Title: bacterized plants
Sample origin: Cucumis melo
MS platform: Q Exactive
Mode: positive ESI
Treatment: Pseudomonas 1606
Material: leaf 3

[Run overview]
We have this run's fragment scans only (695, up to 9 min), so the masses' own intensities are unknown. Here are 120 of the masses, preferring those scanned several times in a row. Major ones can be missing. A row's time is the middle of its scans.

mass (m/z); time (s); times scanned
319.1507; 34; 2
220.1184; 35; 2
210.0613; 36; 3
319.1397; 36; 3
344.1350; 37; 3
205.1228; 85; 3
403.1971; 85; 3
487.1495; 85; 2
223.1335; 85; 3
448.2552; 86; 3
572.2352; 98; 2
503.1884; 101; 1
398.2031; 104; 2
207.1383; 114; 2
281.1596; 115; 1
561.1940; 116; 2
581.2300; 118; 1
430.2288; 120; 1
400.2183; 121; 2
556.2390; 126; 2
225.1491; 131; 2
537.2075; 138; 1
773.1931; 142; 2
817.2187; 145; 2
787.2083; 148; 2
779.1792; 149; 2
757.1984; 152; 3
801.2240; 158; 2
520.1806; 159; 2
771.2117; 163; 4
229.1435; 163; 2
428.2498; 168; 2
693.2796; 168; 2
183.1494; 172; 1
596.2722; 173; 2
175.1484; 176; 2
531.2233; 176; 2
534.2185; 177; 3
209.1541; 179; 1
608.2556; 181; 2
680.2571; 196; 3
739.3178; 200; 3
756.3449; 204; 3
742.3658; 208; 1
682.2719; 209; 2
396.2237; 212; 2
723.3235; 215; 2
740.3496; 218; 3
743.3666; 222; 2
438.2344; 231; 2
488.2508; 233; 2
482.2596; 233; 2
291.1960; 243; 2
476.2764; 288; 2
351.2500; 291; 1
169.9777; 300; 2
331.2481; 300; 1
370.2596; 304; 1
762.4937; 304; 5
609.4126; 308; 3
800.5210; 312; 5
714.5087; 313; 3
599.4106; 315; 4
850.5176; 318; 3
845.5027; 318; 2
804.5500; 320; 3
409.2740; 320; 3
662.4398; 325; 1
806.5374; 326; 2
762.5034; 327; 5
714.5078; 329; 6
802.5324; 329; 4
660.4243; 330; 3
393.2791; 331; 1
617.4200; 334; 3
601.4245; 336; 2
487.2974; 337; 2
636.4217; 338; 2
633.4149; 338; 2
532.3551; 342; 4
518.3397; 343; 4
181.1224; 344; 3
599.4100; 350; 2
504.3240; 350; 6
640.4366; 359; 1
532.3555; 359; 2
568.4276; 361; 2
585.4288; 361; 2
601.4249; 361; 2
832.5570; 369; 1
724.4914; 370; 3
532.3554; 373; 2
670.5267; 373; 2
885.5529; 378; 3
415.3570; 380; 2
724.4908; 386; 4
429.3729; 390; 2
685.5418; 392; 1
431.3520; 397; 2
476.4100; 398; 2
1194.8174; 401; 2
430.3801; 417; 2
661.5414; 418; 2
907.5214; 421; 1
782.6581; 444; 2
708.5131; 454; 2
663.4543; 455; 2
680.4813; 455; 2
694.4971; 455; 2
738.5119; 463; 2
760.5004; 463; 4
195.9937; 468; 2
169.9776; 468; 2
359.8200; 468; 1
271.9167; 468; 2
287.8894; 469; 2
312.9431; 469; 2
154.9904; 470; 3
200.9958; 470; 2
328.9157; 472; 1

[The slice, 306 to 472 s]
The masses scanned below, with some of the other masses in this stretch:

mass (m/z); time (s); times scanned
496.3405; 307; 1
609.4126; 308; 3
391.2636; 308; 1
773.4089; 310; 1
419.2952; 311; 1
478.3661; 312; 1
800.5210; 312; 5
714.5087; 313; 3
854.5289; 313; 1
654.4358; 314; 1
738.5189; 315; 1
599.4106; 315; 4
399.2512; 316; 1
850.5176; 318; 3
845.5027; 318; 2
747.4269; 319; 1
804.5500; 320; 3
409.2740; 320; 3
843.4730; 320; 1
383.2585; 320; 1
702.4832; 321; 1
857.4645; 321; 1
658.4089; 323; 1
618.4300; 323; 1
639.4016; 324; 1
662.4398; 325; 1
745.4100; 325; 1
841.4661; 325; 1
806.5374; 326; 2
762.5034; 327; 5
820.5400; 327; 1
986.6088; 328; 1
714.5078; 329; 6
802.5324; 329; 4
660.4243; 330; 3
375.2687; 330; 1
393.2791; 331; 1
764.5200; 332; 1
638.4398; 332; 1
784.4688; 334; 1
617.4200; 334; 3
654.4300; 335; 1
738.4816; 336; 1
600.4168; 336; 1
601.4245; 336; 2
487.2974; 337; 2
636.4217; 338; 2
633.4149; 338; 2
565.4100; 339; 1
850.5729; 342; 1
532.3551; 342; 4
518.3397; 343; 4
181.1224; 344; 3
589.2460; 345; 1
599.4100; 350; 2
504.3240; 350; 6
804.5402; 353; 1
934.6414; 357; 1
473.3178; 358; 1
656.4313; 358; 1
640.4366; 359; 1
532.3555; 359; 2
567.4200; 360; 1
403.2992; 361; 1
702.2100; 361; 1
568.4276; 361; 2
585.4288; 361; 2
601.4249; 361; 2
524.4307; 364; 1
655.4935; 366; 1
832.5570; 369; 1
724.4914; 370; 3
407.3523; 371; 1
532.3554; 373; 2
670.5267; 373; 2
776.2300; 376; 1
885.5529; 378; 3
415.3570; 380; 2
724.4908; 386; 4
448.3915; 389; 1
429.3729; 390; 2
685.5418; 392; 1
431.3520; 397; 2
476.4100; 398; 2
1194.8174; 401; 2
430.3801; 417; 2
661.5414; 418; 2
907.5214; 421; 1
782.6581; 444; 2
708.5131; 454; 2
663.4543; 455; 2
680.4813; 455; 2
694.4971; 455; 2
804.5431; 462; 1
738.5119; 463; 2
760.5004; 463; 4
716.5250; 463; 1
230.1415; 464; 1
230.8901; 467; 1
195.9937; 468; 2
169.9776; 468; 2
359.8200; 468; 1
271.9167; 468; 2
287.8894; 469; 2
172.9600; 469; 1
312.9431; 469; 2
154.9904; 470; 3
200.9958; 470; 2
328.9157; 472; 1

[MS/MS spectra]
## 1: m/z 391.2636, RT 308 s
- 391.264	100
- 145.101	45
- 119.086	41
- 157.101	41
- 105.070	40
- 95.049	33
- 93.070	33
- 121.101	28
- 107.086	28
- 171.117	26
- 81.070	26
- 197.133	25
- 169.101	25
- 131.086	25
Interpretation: Ion formula probably C27H35O2+. (p = 0.81).
Assigned peaks: 391.264 C27H35O2+ (precursor); 197.133 C15H17+ (C12H18O2 lost); 171.117 C13H15+; 169.101 C13H13+; 157.101 C12H13+; 145.101 C11H13+; 131.086 C10H11+; 121.101 C9H13+; 119.086 C9H11+; 107.086 C8H11+; 105.070 C8H9+; 95.049 C6H7O+; 93.070 C7H9+; 81.070 C6H9+

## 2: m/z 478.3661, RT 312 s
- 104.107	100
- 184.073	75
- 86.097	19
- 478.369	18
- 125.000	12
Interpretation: Composition C25H53NO5P+; not identified further. (p = 0.99). Likely class: Glycerophospholipids.
Assigned peaks: 478.369 C25H53NO5P+ (precursor); 184.073 C5H15NO4P+; 125.000 C2H6O4P+; 104.107 C5H14NO+; 86.097 C5H12N+

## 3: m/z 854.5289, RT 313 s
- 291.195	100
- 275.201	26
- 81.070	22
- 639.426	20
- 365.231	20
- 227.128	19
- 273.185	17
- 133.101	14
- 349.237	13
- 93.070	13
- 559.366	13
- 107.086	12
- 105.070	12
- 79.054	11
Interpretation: Small ions: 133.101 C10H13+, 107.086 C8H11+, 105.070 C8H9+, 93.070 C7H9+, 81.070 C6H9+, 79.054 C6H7+. No confident formula. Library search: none.

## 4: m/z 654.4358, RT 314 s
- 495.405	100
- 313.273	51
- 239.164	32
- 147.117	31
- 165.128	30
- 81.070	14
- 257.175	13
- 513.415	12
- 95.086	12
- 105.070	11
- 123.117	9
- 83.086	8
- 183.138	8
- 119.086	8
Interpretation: Neutral losses: C2H8NO4P to 513.415. Small ions: 165.128 C11H17O+, 147.117 C11H15+, 123.117 C9H15+, 119.086 C9H11+, 105.070 C8H9+, 95.086 C7H11+, 83.086 C6H11+, 81.070 C6H9+. Formula candidates: C32H65NO10P+ 0.45; C39H60NO7+ 0.15. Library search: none.

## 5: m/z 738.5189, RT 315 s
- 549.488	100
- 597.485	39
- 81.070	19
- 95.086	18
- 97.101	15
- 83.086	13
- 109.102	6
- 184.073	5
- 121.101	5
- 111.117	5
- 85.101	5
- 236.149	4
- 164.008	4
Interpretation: Small ions: 121.101 C9H13+, 109.102 C8H13+, 97.101 C7H13+, 95.086 C7H11+, 83.086 C6H11+, 81.070 C6H9+. No confident formula. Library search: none.

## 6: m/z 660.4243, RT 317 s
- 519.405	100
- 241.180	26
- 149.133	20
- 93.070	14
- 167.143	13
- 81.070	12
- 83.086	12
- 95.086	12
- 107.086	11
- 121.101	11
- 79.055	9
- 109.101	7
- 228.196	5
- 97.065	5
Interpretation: Composition C34H63NO9P+; not identified further. (p = 0.92). Likely class: Glycerophospholipids.
Assigned peaks: 519.405 C32H55O5+ (C2H8NO4P lost); 241.180 C14H25O3+; 228.196 C13H26NO2+; 167.143 C11H19O+; 149.133 C11H17+; 121.101 C9H13+; 109.101 C8H13+; 107.086 C8H11+; 97.065 C6H9O+; 95.086 C7H11+; 93.070 C7H9+; 83.086 C6H11+; 81.070 C6H9+; 79.055 C6H7+

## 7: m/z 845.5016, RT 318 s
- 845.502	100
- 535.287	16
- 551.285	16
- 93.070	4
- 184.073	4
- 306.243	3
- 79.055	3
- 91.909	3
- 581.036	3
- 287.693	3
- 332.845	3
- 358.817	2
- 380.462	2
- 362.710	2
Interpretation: Ion formula probably C45H74NaO13+. This scan alone may not settle the call. (p = 0.72).
Assigned peaks: 845.502 C45H74NaO13+ (precursor); 535.287 C27H44NaO9+; 93.070 C7H9+; 79.055 C6H7+

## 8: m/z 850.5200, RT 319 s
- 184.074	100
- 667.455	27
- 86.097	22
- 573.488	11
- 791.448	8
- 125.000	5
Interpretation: Ion formula probably C44H78NNaO11P+. (p = 0.82).
Assigned peaks: 791.448 C41H69NaO11P+ (C3H9N lost); 86.097 C5H12N+

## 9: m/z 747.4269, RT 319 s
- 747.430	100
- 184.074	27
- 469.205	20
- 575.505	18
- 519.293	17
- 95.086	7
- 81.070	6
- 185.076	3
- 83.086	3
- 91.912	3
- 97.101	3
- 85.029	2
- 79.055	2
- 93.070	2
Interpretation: Small ions: 97.101 C7H13+, 95.086 C7H11+, 93.070 C7H9+, 85.029 C4H5O2+, 83.086 C6H11+, 81.070 C6H9+, 79.055 C6H7+. No confident formula. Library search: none.

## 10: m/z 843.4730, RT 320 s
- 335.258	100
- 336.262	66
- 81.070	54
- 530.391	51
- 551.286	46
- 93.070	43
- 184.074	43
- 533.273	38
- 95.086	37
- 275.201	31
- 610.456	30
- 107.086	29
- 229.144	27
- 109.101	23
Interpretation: Small ions: 109.101 C8H13+, 107.086 C8H11+, 95.086 C7H11+, 93.070 C7H9+, 81.070 C6H9+. No confident formula. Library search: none.

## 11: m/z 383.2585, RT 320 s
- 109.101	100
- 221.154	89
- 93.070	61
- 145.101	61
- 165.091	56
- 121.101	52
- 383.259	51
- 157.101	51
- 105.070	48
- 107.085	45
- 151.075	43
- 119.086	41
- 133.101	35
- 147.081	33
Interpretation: Composition C25H35O3+; not identified further. (p = 1.00).
Assigned peaks: 383.259 C25H35O3+ (precursor); 221.154 C14H21O2+ (C11H14O lost); 165.091 C10H13O2+; 157.101 C12H13+; 151.075 C9H11O2+; 147.081 C10H11O+; 145.101 C11H13+; 133.101 C10H13+; 121.101 C9H13+; 119.086 C9H11+; 109.101 C8H13+; 107.085 C8H11+; 105.070 C8H9+; 93.070 C7H9+

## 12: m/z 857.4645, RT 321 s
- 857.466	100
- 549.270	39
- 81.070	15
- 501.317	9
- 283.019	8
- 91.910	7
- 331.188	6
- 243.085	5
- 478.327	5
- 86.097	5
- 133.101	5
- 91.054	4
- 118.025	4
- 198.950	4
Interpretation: Small ions: 133.101 C10H13+, 91.054 C7H7+, 86.097 C5H12N+, 81.070 C6H9+. No confident formula. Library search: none.

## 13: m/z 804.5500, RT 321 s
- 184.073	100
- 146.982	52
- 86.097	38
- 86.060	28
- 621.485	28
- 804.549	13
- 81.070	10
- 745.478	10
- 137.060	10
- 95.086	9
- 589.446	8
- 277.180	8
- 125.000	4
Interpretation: Likely the lipid PC 38:7 (C46H78NO8P, [M+H]+). (p = 0.88).
Assigned peaks: 804.549 C46H79NO8P+ (precursor); 745.478 C43H70O8P+ (C3H9N lost); 621.485 C34H70O7P+ (C12H9NO lost); 277.180 C17H25O3+; 184.073 C5H15NO4P+; 137.060 C8H9O2+; 125.000 C2H6O4P+; 95.086 C7H11+; 86.097 C5H12N+; 86.060 C4H8NO+; 81.070 C6H9+

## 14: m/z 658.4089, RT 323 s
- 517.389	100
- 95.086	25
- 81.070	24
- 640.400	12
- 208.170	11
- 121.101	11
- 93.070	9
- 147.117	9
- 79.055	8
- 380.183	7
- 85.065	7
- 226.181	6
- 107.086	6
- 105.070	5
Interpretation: Ion formula probably C34H61NO9P+.
Assigned peaks: 640.400 C34H59NO8P+ (H2O lost); 517.389 C32H53O5+ (C2H8NO4P lost); 380.183 C16H31NO7P+; 226.181 C13H24NO2+; 208.170 C13H22NO+; 147.117 C11H15+; 121.101 C9H13+; 107.086 C8H11+; 105.070 C8H9+; 95.086 C7H11+; 93.070 C7H9+; 85.065 C5H9O+; 81.070 C6H9+; 79.055 C6H7+

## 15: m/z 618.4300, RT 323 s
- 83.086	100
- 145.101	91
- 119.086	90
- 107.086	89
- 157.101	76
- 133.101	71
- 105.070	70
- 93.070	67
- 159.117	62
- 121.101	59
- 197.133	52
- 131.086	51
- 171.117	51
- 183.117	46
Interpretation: Small ions: 171.117 C13H15+, 159.117 C12H15+, 157.101 C12H13+, 145.101 C11H13+, 133.101 C10H13+, 131.086 C10H11+, 121.101 C9H13+, 119.086 C9H11+, 107.086 C8H11+, 105.070 C8H9+, 93.070 C7H9+, 83.086 C6H11+. Formula candidates: C43H56NO2+ 0.08. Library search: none.

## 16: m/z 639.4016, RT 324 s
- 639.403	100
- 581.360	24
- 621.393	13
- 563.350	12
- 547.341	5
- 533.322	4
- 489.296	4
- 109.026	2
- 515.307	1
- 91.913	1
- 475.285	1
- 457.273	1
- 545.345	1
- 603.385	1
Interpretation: C40H56NaO5+; most likely C40H56O5 as [M+Na]+. No structure assigned. This ion alone may not settle the call. (p = 0.72).
Assigned peaks: 639.403 C40H56NaO5+ (precursor); 621.393 C40H54NaO4+ (H2O lost); 581.360 C37H50NaO4+ (C3H6O lost); 489.296 C30H42NaO4+ (C10H14O lost); 475.285 C31H39O4+ (C9H17NaO lost); 109.026 C4H6NaO2+

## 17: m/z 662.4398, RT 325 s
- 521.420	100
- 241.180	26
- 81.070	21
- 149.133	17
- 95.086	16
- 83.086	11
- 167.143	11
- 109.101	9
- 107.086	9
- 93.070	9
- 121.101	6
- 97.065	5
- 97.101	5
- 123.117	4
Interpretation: Composition C34H65NO9P+; not identified further. (p = 0.97). Likely class: Glycerophospholipids.
Assigned peaks: 521.420 C32H57O5+ (C2H8NO4P lost); 241.180 C14H25O3+; 167.143 C11H19O+; 149.133 C11H17+; 123.117 C9H15+; 121.101 C9H13+; 109.101 C8H13+; 107.086 C8H11+; 97.101 C7H13+; 97.065 C6H9O+; 95.086 C7H11+; 93.070 C7H9+; 83.086 C6H11+; 81.070 C6H9+

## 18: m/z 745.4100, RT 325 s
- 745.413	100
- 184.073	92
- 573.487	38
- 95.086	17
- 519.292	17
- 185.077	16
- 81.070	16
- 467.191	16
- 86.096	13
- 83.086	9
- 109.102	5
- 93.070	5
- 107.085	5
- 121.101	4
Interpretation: Small ions: 95.086 C7H11+, 86.096 C5H12N+, 83.086 C6H11+, 81.070 C6H9+. No confident formula. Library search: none.

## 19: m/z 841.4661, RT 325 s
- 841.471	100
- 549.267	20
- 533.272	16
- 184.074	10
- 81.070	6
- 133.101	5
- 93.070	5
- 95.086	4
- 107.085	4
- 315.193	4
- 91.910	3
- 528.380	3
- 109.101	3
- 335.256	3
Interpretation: Small ions: 133.101 C10H13+, 109.101 C8H13+, 107.085 C8H11+, 95.086 C7H11+, 93.070 C7H9+, 81.070 C6H9+. No confident formula. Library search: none.

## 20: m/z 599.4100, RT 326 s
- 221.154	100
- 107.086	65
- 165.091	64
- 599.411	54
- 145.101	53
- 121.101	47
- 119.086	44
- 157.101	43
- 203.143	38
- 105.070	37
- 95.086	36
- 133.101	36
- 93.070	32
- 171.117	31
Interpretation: Ion formula probably C40H55O4+. (p = 0.81).
Assigned peaks: 599.411 C40H55O4+ (precursor); 221.154 C14H21O2+; 203.143 C14H19O+; 171.117 C13H15+; 165.091 C10H13O2+; 157.101 C12H13+; 145.101 C11H13+; 133.101 C10H13+; 121.101 C9H13+; 119.086 C9H11+; 107.086 C8H11+; 105.070 C8H9+; 95.086 C7H11+; 93.070 C7H9+

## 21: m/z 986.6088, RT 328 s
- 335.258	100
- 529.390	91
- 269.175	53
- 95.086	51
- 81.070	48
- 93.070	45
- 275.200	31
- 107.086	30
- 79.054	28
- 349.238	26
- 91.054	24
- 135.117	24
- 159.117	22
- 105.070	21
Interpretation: Small ions: 159.117 C12H15+, 135.117 C10H15+, 107.086 C8H11+, 105.070 C8H9+, 95.086 C7H11+, 93.070 C7H9+, 91.054 C7H7+, 81.070 C6H9+, 79.054 C6H7+. No confident formula. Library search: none.

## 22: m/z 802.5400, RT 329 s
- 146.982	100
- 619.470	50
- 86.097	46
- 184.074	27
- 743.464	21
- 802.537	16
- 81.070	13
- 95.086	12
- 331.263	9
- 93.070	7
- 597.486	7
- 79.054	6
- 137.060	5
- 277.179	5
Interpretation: Ion formula probably C44H78NNaO8P+. (p = 0.66). Likely class: Glycerophospholipids.
Assigned peaks: 802.537 C44H78NNaO8P+ (precursor); 743.464 C41H69NaO8P+ (C3H9N lost); 331.263 C22H35O2+; 277.179 C17H25O3+; 146.982 C2H5NaO4P+; 137.060 C8H9O2+; 95.086 C7H11+; 93.070 C7H9+; 86.097 C5H12N+; 81.070 C6H9+; 79.054 C6H7+

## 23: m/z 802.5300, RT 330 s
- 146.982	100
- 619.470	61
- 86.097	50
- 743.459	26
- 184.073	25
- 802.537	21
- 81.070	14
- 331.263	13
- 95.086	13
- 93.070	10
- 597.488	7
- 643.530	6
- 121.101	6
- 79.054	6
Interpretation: Small ions: 121.101 C9H13+, 95.086 C7H11+, 93.070 C7H9+, 86.097 C5H12N+, 81.070 C6H9+, 79.054 C6H7+. No confident formula. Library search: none.

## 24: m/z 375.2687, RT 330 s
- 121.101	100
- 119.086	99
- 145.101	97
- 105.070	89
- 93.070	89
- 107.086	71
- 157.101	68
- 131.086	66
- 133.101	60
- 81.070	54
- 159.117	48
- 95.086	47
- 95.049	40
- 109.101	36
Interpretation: Ion formula probably C27H35O+. (p = 0.74).
Assigned peaks: 159.117 C12H15+; 157.101 C12H13+; 145.101 C11H13+; 133.101 C10H13+; 131.086 C10H11+; 121.101 C9H13+; 119.086 C9H11+; 109.101 C8H13+; 107.086 C8H11+; 105.070 C8H9+; 95.086 C7H11+; 95.049 C6H7O+; 93.070 C7H9+; 81.070 C6H9+
Structure candidates, most likely first: 3-hydroxy-10'-apo-alpha-carotenal, CC(C=CC=O)=CC=CC=C(C)C=CC=C(C)C=CC1C(C)=CC(O)CC1(C)C as [M+H-H2O]+: 13%; CC(C=CC=O)=CC=CC=C(C)C=CC=C(C)C=CC1C(C)=CC=CC1(C)C as [M+H]+ (in silico): 9%; other: 78%

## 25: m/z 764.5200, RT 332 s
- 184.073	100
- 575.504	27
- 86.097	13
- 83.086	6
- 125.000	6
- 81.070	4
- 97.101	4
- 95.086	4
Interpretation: Composition C43H75NO8P+; not identified further. (p = 0.99). Likely class: Glycerophospholipids.
Assigned peaks: 575.504 C37H67O4+ (C6H8NO4P lost); 184.073 C5H15NO4P+; 125.000 C2H6O4P+; 97.101 C7H13+; 95.086 C7H11+; 86.097 C5H12N+; 83.086 C6H11+; 81.070 C6H9+

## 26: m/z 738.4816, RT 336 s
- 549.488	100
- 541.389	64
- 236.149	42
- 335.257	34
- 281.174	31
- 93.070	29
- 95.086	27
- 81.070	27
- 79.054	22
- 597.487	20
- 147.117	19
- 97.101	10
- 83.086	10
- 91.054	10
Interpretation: Small ions: 147.117 C11H15+, 97.101 C7H13+, 95.086 C7H11+, 93.070 C7H9+, 91.054 C7H7+, 83.086 C6H11+, 81.070 C6H9+, 79.054 C6H7+. No confident formula. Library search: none.

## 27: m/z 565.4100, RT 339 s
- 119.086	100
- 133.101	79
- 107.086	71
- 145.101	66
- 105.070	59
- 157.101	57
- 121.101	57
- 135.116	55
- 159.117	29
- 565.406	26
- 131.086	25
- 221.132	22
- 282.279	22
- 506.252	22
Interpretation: Formula candidates: C33H57O7+ 0.84. The first would be C33H56O7 as [M+H]+. Assuming C33H57O7+: assigned ions: 221.132 C17H17+, 159.117 C12H15+, 157.101 C12H13+, 145.101 C11H13+, 135.116 C10H15+, 133.101 C10H13+, 131.086 C10H11+, 121.101 C9H13+, 119.086 C9H11+, 107.086 C8H11+, 105.070 C8H9+. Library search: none.

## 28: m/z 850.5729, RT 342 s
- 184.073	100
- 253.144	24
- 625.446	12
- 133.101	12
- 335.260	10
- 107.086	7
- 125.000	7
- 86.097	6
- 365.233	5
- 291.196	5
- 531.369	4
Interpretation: Small ions: 133.101 C10H13+, 107.086 C8H11+, 86.097 C5H12N+. No confident formula. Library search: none.

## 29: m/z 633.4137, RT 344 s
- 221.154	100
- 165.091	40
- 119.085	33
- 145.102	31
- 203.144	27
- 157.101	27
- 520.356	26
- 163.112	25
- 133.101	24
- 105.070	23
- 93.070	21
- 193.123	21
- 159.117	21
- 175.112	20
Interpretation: Small ions: 163.112 C11H15O+, 159.117 C12H15+, 157.101 C12H13+, 145.102 C11H13+, 133.101 C10H13+, 119.085 C9H11+, 105.070 C8H9+, 93.070 C7H9+. Formula candidates: C40H57O6+ 0.16. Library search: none. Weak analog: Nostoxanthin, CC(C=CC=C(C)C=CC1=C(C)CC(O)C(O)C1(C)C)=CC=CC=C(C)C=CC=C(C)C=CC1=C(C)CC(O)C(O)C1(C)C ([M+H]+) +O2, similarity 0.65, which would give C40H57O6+.

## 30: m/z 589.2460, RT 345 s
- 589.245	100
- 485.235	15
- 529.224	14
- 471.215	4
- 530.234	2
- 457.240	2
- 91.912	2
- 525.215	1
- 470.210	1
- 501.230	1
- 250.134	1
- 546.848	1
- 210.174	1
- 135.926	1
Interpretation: Ion formula probably C35H33N4O5+. (p = 0.54).
Assigned peaks: 589.245 C35H33N4O5+ (precursor); 529.224 C33H29N4O3+ (C2H4O2 lost); 525.215 C30H29N4O5+ (C5H4 lost); 501.230 C32H29N4O2+ (C3H4O3 lost); 471.215 C28H29N3O4+•; 457.240 C31H29N4+ (C4H4O5 lost); 250.134 C16H16N3+
Structure candidates for C35H32N4O5 [M+H]+, most likely first: C=CC1=C(C)c2cc3[nH]c(c(C=CC(=O)O)c3C)c3c4nc(cc5[nH]c(cc1n2)c(C)c5CC)C(C)=C4C(=O)C3C(=O)OC: 27%; other: 73%

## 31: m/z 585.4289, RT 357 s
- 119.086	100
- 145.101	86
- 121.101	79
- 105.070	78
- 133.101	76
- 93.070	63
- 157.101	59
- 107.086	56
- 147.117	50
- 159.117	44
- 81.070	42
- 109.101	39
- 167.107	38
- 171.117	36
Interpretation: Level 3: C40H56O3 | [M+H]+ | Antheraxanthin or isomer | CC(C=CC=C(C)C=CC1=C(C)CC(O)CC1(C)C)=CC=CC=C(C)C=CC=C(C)C=CC12OC1(C)CC(O)CC2(C)C. (Lipids and lipid-like molecules / Prenol lipids).
Assigned peaks: 171.117 C13H15+; 159.117 C12H15+; 157.101 C12H13+; 147.117 C11H15+; 145.101 C11H13+; 133.101 C10H13+; 121.101 C9H13+; 119.086 C9H11+; 109.101 C8H13+; 107.086 C8H11+; 105.070 C8H9+; 93.070 C7H9+

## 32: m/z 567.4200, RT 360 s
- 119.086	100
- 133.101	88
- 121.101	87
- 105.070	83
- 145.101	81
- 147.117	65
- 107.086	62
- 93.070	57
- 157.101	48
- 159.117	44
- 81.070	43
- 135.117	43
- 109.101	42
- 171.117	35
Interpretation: Comes out with scan 31, and together they fit one molecule, C40H56O3, as [M+H]+ there and [M+H-H2O]+ here. That would make the ion C40H55O2+.
Assigned peaks: 171.117 C13H15+; 159.117 C12H15+; 157.101 C12H13+; 147.117 C11H15+; 145.101 C11H13+; 135.117 C10H15+; 133.101 C10H13+; 121.101 C9H13+; 119.086 C9H11+; 109.101 C8H13+; 107.086 C8H11+; 105.070 C8H9+; 93.070 C7H9+; 81.070 C6H9+

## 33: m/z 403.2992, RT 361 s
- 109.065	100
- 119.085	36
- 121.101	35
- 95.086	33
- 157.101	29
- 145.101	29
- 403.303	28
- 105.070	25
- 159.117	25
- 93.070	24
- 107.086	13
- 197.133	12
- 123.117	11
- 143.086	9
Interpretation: Formula candidates: C29H39O+ 0.69; C21H43N2O3S+ 0.29. Assuming C29H39O+: fragment formulas: 197.133 C15H17+, 159.117 C12H15+, 157.101 C12H13+, 145.101 C11H13+, 143.086 C11H11+, 123.117 C9H15+, 121.101 C9H13+, 119.085 C9H11+, 109.065 C7H9O+, 107.086 C8H11+, 105.070 C8H9+, 95.086 C7H11+, 93.070 C7H9+. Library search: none.

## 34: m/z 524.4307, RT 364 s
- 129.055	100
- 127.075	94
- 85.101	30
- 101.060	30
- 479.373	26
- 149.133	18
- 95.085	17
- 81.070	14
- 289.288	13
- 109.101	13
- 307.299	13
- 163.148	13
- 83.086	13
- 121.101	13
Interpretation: Ion formula probably C31H58NO5+. (p = 0.59).
Assigned peaks: 479.373 C29H51O5+ (C2H7N lost); 307.299 C21H39O+; 163.148 C12H19+; 149.133 C11H17+; 129.055 C6H9O3+; 127.075 C7H11O2+; 121.101 C9H13+; 109.101 C8H13+; 101.060 C5H9O2+; 95.085 C7H11+; 85.101 C6H13+; 83.086 C6H11+; 81.070 C6H9+

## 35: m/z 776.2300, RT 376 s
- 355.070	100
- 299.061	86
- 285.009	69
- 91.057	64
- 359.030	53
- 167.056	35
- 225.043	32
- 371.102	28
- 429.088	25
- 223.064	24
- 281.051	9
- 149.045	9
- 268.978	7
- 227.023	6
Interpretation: Likely siloxane background ion. (p = 0.95)

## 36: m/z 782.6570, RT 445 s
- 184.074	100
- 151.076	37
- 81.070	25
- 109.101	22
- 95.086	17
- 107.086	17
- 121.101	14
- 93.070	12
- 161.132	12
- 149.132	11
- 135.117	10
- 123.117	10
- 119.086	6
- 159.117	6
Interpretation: Small ions: 161.132 C12H17+, 159.117 C12H15+, 149.132 C11H17+, 135.117 C10H15+, 123.117 C9H15+, 121.101 C9H13+, 119.086 C9H11+, 109.101 C8H13+, 107.086 C8H11+, 95.086 C7H11+, 93.070 C7H9+, 81.070 C6H9+. No confident formula. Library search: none.

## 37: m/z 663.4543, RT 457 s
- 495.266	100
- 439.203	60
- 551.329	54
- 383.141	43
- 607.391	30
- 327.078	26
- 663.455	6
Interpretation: [M+H]+ of Tris(2,4-di-tert-butylphenyl)phosphate (C42H63O4P); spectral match. CC(C)(C)c1ccc(OP(=O)(Oc2ccc(C(C)(C)C)cc2C(C)(C)C)Oc2ccc(C(C)(C)C)cc2C(C)(C)C)c(C(C)(C)C)c1 A positional isomer or stereoisomer could give the same spectrum. Class: Organic acids and derivatives > Organic phosphoric acids and derivatives.
Assigned peaks: 663.455 C42H64O4P+ (precursor); 607.391 C38H56O4P+ (C4H8 lost); 551.329 C34H48O4P+ (C8H16 lost); 495.266 C30H40O4P+ (C12H24 lost); 439.203 C26H32O4P+; 383.141 C22H24O4P+

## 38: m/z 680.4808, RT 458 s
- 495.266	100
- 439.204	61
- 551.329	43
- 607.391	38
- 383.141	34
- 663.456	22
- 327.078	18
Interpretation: Appears at about the same time as scan 37, and the two masses fit one molecule, C42H63O4P, as [M+H]+ there and [M+NH4]+ here. [M+NH4]+ of C42H63O4P, probably Tris(2,4-di-tert-butylphenyl)phosphate, CC(C)(C)c1ccc(OP(=O)(Oc2ccc(C(C)(C)C)cc2C(C)(C)C)Oc2ccc(C(C)(C)C)cc2C(C)(C)C)c(C(C)(C)C)c1. (p = 0.84). Likely class: Organic phosphoric acids and derivatives.
Assigned peaks: 663.456 C42H64O4P+ (NH3 lost); 607.391 C38H56O4P+ (C4H11N lost); 551.329 C34H48O4P+ (C8H19N lost); 495.266 C30H40O4P+ (C12H27N lost); 439.204 C26H32O4P+; 383.141 C22H24O4P+; 327.078 C18H16O4P+
Structure candidates for C42H63O4P [M+NH4]+, most likely first: Tris(2,4-di-tert-butylphenyl)phosphate, CC(C)(C)c1ccc(OP(=O)(Oc2ccc(C(C)(C)C)cc2C(C)(C)C)Oc2ccc(C(C)(C)C)cc2C(C)(C)C)c(C(C)(C)C)c1: 84%; other: 16%

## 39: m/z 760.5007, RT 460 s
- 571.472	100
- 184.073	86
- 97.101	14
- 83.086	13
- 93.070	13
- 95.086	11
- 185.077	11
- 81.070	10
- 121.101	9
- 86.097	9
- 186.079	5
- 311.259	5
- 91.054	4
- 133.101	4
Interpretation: Small ions: 121.101 C9H13+, 97.101 C7H13+, 95.086 C7H11+, 93.070 C7H9+, 86.097 C5H12N+, 83.086 C6H11+, 81.070 C6H9+. No confident formula. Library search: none.

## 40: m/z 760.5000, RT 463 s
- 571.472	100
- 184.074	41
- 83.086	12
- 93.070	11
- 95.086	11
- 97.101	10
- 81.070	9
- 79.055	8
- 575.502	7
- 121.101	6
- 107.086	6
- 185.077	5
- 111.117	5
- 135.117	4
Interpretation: Small ions: 121.101 C9H13+, 107.086 C8H11+, 97.101 C7H13+, 95.086 C7H11+, 93.070 C7H9+, 83.086 C6H11+, 81.070 C6H9+, 79.055 C6H7+. No confident formula. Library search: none.

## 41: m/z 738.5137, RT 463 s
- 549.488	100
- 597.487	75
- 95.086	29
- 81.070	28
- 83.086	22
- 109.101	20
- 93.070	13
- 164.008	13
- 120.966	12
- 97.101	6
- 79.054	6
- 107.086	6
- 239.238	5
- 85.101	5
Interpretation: Ion formula probably C40H75NaO8P+. What was isolated is the M+1 isotope of that ion. (p = 0.52)

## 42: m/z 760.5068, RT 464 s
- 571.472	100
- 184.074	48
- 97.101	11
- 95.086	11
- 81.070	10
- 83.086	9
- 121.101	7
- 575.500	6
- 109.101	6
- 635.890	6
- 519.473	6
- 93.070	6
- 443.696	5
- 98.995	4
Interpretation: Ion formula probably C38H76NNaO10P+. This ion alone may not settle the call. (p = 0.61).
Assigned peaks: 575.500 C35H68NaO4+ (C3H8NO6P lost); 519.473 C32H64NaO3+; 121.101 C9H13+; 109.101 C8H13+; 97.101 C7H13+; 95.086 C7H11+; 93.070 C7H9+; 83.086 C6H11+; 81.070 C6H9+

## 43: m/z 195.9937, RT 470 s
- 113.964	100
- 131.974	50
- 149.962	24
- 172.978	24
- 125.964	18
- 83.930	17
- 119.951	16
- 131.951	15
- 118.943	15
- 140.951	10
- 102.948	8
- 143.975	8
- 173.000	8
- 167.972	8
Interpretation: Likely inorganic or metal-containing ion. (p = 0.80)

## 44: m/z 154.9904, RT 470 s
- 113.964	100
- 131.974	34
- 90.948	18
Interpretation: Likely inorganic or metal-containing ion. (p = 0.80)

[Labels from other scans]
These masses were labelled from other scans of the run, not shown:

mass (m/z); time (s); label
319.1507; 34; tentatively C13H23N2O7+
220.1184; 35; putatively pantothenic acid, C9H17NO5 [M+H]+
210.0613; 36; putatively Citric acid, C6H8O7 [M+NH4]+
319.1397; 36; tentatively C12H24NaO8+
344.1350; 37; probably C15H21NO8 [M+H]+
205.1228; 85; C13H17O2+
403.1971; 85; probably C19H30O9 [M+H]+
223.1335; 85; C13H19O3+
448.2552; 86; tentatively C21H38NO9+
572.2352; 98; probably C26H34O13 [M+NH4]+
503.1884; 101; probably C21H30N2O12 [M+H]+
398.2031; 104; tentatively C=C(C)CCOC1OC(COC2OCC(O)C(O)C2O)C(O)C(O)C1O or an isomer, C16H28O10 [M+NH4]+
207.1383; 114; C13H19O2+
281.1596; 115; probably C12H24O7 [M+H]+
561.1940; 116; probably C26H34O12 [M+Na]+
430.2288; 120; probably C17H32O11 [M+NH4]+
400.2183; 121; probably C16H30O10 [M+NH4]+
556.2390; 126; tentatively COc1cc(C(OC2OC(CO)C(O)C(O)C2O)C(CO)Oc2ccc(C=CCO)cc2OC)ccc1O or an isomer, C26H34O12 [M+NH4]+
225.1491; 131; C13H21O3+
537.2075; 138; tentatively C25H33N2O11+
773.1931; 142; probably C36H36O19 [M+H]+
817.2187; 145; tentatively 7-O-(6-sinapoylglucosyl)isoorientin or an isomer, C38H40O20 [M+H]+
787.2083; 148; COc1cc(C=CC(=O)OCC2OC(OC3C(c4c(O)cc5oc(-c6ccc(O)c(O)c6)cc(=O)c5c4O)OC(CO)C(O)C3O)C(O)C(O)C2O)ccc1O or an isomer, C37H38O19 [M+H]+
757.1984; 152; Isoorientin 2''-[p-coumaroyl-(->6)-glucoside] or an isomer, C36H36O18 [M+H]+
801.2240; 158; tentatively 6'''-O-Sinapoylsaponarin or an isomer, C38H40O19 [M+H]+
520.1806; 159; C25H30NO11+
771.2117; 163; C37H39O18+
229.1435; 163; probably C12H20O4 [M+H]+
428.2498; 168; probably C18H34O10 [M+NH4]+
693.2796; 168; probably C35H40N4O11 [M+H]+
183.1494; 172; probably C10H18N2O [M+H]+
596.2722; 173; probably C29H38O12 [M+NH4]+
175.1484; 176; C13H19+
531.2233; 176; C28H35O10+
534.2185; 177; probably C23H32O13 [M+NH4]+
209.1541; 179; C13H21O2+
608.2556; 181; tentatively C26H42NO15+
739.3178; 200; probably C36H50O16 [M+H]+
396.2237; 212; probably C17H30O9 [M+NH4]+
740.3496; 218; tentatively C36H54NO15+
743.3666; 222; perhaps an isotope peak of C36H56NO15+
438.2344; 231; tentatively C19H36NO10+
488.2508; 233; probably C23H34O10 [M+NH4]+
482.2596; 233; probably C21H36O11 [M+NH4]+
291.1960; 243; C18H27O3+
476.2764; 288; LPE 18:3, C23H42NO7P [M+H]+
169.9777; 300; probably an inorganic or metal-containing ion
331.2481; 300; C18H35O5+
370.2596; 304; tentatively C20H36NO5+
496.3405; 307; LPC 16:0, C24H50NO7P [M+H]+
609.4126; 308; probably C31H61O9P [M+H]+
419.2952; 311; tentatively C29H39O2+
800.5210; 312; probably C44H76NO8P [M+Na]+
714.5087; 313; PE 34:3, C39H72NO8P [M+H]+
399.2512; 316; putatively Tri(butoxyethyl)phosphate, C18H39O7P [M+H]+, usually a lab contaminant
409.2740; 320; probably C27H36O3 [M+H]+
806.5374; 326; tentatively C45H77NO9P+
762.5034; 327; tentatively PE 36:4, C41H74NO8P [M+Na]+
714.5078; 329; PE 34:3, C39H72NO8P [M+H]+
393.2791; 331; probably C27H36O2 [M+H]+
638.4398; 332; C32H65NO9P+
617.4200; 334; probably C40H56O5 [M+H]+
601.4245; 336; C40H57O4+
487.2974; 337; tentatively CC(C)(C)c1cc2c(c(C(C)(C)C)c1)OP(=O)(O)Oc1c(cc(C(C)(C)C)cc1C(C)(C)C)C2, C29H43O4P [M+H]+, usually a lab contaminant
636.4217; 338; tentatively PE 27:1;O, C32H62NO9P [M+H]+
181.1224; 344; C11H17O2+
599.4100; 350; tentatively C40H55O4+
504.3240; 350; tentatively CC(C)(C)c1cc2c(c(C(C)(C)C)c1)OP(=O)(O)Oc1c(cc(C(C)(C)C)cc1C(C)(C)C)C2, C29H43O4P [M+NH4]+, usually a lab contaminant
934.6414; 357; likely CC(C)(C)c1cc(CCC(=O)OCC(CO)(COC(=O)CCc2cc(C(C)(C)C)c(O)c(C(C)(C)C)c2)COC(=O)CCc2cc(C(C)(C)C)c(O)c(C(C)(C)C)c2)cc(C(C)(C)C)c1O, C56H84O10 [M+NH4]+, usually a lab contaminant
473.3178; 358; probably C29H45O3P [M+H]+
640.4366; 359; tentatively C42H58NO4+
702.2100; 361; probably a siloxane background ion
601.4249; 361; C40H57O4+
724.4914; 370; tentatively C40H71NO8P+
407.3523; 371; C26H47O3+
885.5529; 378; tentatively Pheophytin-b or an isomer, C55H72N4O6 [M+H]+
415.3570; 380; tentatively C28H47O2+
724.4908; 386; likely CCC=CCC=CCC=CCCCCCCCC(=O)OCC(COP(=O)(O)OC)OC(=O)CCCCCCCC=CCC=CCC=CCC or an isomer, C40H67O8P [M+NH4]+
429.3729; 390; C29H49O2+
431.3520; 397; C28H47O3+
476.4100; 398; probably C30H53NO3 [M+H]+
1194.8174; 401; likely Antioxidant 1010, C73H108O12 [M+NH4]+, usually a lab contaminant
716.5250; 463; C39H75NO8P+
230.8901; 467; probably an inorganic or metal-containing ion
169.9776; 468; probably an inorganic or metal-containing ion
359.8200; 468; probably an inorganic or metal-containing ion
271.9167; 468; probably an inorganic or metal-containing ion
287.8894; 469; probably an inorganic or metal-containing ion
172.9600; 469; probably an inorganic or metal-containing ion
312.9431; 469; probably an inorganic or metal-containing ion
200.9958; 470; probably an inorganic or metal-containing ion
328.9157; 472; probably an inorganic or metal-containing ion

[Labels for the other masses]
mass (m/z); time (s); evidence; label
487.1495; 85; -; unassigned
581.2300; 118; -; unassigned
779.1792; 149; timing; probably [M+Na]+ of the molecule that gives 757.1984 (C36H36O18)
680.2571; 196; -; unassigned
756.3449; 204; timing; probably [M+NH4]+ of the molecule that gives 739.3178 (C36H50O16)
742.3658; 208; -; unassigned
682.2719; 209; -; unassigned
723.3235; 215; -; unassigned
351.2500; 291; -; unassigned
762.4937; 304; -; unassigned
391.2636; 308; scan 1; tentatively C27H35O2+
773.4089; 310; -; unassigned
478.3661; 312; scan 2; C25H53NO5P+
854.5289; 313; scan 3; unassigned
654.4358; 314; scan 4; unassigned
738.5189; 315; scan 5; unassigned
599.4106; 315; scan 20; tentatively C40H55O4+
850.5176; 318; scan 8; tentatively C44H78NNaO11P+
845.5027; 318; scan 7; tentatively C45H74NaO13+
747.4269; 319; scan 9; unassigned
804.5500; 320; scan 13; likely PC 38:7, C46H78NO8P [M+H]+
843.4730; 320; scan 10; unassigned
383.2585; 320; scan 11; C25H35O3+
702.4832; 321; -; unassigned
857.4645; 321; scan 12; unassigned
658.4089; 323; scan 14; tentatively C34H61NO9P+
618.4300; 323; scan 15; unassigned
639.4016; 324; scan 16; probably C40H56O5 [M+Na]+
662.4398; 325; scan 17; C34H65NO9P+
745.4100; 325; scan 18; unassigned
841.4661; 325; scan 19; unassigned
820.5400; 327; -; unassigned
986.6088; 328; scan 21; unassigned
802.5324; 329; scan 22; tentatively C44H78NNaO8P+
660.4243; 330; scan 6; C34H63NO9P+
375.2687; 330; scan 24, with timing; probably [M+H-H2O]+ of the molecule that gives 393.2791 (C27H36O2)
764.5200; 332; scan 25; C43H75NO8P+
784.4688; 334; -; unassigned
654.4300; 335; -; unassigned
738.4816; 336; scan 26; unassigned
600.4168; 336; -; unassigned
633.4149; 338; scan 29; unassigned
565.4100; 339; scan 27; unassigned
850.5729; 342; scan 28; unassigned
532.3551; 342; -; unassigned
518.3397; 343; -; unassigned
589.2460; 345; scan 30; tentatively C35H33N4O5+
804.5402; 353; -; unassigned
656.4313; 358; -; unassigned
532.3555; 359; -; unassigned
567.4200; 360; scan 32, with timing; probably [M+H-H2O]+ of the molecule that gives 585.4288 (tentatively Antheraxanthin or an isomer)
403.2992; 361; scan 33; unassigned
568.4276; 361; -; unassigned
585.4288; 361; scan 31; tentatively Antheraxanthin or an isomer, C40H56O3 [M+H]+
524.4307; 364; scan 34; tentatively C31H58NO5+
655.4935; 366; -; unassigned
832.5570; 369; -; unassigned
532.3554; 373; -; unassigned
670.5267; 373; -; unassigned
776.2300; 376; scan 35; probably a siloxane background ion
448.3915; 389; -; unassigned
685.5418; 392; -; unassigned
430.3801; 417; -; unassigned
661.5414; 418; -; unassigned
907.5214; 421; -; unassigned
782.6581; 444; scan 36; unassigned
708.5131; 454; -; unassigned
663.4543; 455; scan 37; putatively Tris(2,4-di-tert-butylphenyl)phosphate, C42H63O4P [M+H]+, usually a lab contaminant
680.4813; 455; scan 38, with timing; probably [M+NH4]+ of the molecule that gives 663.4543 (putatively Tris(2,4-di-tert-butylphenyl)phosphate), usually a lab contaminant
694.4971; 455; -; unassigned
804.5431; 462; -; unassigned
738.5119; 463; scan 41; perhaps an isotope peak of C40H75NaO8P+
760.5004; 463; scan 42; tentatively C38H76NNaO10P+
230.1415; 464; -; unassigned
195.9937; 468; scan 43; probably an inorganic or metal-containing ion
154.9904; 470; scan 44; probably an inorganic or metal-containing ion

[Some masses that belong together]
- At 152 s, 2 masses probably come from one molecule, Isoorientin 2''-[p-coumaroyl-(->6)-glucoside] or an isomer (C36H36O18): 757.1984 [M+H]+ and 779.1792 [M+Na]+.
- At 200 s, 2 masses probably come from one molecule, C36H50O16: 739.3178 [M+H]+ and 756.3449 [M+NH4]+.
- At 331 s, 2 masses probably come from one molecule, C27H36O2: 393.2791 [M+H]+ and 375.2687 [M+H-H2O]+.
- At 361 s, 2 masses probably come from one molecule, tentatively Antheraxanthin or an isomer (C40H56O3): 585.4288 [M+H]+ and 567.4200 [M+H-H2O]+.
- At 455 s, 2 masses probably come from one molecule, putatively Tris(2,4-di-tert-butylphenyl)phosphate (C42H63O4P), usually a lab contaminant: 663.4543 [M+H]+ and 680.4813 [M+NH4]+.